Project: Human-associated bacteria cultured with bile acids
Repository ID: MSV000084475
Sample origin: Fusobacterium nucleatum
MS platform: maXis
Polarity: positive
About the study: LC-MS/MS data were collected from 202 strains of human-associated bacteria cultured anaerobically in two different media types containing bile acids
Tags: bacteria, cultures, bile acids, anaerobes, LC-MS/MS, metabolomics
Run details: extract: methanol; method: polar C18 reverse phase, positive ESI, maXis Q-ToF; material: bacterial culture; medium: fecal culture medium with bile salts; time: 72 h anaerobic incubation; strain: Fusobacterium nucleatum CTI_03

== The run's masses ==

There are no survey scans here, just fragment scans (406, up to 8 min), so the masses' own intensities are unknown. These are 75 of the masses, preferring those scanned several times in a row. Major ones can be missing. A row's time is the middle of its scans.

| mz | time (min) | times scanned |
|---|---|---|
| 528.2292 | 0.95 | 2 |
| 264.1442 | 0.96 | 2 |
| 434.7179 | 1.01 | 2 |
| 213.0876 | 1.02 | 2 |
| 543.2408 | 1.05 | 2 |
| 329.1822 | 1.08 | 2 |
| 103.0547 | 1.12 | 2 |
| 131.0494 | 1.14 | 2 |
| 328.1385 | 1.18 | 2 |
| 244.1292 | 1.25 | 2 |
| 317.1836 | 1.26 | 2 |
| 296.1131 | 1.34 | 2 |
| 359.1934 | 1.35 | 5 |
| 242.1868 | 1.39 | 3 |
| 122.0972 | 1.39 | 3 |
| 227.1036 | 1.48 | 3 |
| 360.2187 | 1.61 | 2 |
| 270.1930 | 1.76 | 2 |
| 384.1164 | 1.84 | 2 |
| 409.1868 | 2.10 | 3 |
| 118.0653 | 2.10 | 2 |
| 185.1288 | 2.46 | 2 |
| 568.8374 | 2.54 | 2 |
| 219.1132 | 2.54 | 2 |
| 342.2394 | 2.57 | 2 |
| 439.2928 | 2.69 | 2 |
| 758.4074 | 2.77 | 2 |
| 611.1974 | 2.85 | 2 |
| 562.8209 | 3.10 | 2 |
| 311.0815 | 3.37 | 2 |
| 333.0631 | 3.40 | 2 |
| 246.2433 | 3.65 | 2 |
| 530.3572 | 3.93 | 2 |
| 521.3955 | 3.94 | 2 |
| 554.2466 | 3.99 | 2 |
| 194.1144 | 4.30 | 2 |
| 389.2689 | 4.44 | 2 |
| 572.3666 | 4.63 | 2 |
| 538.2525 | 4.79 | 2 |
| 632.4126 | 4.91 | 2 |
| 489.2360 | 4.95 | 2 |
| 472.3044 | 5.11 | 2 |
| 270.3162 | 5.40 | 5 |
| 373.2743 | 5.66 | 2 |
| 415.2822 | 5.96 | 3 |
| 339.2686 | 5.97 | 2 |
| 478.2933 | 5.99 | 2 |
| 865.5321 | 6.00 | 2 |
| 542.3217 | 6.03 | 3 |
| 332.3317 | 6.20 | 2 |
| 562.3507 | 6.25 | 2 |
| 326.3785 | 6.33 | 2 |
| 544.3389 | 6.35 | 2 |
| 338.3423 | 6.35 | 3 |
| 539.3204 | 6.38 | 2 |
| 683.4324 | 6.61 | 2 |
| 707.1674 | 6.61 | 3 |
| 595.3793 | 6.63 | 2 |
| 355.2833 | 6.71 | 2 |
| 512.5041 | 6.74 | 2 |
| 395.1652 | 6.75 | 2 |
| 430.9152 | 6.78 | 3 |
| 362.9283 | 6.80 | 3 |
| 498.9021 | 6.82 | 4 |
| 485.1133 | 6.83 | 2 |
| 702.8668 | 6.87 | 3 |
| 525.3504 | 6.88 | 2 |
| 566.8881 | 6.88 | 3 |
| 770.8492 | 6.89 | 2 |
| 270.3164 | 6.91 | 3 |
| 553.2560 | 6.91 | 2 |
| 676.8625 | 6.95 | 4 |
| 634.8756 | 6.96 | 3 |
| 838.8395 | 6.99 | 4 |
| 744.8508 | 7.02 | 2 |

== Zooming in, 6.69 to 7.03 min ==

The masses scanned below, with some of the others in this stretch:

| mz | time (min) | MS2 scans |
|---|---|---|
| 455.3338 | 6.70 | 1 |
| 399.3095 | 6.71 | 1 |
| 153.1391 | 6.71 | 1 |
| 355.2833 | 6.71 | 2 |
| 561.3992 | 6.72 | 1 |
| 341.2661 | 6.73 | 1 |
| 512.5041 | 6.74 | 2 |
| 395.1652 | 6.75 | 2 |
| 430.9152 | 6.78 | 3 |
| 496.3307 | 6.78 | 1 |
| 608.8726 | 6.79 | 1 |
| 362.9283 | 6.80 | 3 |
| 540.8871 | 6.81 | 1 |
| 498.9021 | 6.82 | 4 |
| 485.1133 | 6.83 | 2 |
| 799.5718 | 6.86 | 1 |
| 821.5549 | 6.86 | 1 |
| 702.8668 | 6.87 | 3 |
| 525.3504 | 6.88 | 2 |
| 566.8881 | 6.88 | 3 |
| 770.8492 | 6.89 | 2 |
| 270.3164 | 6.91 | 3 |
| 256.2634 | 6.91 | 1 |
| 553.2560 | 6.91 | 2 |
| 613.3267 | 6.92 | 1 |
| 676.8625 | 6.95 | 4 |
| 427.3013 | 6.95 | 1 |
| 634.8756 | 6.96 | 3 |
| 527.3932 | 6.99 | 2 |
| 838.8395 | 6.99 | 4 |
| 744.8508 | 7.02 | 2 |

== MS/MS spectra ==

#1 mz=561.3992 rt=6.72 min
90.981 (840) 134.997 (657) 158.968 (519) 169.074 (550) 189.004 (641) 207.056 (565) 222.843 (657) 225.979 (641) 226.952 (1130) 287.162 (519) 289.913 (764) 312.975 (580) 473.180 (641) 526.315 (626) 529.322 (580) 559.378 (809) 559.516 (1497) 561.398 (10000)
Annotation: Ion formula probably C28H58NaO9+. A better scan would help confirm this.

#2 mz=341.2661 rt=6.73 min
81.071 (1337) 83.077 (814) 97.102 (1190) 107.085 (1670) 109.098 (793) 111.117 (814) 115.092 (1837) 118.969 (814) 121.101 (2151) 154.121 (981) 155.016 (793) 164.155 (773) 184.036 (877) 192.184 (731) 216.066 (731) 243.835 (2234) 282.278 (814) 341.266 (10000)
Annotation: Low-mass fragments fit 121.101 C9H13+, 111.117 C8H15+, 81.071 C6H9+.

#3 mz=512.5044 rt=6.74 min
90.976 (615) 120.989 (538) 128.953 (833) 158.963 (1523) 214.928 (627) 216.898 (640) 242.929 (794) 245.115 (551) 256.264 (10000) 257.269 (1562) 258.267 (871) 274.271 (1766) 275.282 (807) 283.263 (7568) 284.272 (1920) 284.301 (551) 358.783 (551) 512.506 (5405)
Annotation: The ion is C32H66NO3+. A better scan would help confirm this.
Peak formulas, by exact mass:
512.506 = C32H66NO3+ (precursor)
283.263 = C18H35O2+
256.264 = C16H34NO+

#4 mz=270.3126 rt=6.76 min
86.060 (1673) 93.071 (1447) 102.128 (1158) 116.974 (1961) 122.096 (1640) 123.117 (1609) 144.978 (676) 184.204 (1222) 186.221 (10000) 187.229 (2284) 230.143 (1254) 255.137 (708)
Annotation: No annotation.

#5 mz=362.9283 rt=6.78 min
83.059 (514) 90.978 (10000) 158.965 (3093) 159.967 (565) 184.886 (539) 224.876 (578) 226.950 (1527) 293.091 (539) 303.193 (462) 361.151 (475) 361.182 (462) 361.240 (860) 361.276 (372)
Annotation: Reads as salt cluster ion.

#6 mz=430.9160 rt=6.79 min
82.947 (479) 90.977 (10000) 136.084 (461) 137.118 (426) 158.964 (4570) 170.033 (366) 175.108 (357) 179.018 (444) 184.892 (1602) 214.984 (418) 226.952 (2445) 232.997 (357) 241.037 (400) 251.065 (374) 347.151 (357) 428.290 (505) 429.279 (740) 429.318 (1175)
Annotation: Reads as salt cluster ion.

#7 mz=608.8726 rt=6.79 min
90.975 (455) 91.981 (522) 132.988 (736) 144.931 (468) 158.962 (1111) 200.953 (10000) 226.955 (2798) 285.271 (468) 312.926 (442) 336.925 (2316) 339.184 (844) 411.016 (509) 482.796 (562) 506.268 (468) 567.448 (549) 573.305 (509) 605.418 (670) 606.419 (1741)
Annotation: Reads as inorganic or metal-containing ion.

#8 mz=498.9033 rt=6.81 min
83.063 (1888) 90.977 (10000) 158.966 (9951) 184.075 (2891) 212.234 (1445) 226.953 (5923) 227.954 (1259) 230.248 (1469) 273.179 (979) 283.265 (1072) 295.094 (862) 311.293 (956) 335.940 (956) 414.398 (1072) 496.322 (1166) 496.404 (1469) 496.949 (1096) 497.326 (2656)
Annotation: Reads as salt cluster ion. A better scan would help confirm this.

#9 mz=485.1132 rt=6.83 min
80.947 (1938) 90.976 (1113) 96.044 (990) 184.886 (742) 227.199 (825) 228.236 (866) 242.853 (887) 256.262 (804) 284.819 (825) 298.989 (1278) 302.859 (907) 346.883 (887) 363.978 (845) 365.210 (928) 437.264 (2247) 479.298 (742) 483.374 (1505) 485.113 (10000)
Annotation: Ion formula probably C23H21F3N2NaO3S+. This ion alone may not settle the call.

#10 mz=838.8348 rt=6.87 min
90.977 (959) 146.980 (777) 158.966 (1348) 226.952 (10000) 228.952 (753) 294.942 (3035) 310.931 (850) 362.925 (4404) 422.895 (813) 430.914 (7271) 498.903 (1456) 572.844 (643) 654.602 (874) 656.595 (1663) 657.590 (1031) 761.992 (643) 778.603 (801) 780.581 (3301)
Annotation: Reads as salt cluster ion. A better scan would help confirm this.

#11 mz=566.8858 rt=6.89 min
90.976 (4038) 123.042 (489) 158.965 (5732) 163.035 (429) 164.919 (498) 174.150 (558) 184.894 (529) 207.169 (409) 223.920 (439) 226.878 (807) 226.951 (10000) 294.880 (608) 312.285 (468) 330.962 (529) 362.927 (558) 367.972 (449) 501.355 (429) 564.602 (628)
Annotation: Reads as salt cluster ion.

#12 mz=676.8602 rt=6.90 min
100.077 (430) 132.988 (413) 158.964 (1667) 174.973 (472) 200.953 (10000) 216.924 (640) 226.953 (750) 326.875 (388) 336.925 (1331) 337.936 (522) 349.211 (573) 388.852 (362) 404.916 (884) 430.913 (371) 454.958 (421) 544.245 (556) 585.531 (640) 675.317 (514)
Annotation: Reads as inorganic or metal-containing ion.

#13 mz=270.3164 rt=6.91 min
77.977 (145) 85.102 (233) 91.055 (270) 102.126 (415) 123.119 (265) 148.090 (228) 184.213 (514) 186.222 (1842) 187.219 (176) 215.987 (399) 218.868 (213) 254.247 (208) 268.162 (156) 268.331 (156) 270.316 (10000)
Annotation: The ion is C18H40N+.

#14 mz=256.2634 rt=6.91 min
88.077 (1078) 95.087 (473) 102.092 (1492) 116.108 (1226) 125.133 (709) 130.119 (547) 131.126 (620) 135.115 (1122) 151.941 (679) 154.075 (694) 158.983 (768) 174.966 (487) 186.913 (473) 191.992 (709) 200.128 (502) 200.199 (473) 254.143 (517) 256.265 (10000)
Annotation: C16H34NO+; most likely C16H33NO as [M+H]+. No structure assigned.

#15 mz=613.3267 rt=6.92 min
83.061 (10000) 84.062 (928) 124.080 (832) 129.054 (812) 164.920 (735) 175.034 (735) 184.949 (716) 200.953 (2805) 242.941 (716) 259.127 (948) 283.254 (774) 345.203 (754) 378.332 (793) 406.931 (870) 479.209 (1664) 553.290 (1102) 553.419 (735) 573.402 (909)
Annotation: Ion formula probably C34H37N12+. A better scan would help confirm this.
Peak formulas, by exact mass:
345.203 = C13H21N12+
83.061 = C4H7N2+

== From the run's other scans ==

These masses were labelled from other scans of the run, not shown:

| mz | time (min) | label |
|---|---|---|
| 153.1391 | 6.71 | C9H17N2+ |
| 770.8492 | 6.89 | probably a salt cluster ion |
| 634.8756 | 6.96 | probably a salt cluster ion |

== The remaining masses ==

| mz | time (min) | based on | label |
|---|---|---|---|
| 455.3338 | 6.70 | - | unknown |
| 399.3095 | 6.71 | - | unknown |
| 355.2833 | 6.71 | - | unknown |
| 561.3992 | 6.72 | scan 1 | tentatively C28H58NaO9+ |
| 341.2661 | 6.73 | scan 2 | unknown |
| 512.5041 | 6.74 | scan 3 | probably C32H66NO3+ |
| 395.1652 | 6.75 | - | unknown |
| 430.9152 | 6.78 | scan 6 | probably a salt cluster ion |
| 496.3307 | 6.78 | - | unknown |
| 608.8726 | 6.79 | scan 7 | probably an inorganic or metal-containing ion |
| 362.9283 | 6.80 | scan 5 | probably a salt cluster ion |
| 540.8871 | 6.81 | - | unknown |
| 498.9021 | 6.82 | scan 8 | probably a salt cluster ion |
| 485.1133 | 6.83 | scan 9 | tentatively C23H21F3N2NaO3S+ |
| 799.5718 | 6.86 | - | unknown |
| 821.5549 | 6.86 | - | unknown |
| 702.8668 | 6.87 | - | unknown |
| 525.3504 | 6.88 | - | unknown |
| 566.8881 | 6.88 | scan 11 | probably a salt cluster ion |
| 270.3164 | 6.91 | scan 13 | probably C18H40N+ |
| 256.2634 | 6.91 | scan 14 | probably C16H33NO [M+H]+ |
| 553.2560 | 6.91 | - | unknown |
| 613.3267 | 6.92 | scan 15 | tentatively C34H37N12+ |
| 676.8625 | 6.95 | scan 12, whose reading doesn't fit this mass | unknown |
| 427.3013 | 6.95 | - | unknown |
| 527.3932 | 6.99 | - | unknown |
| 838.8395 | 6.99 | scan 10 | probably a salt cluster ion |
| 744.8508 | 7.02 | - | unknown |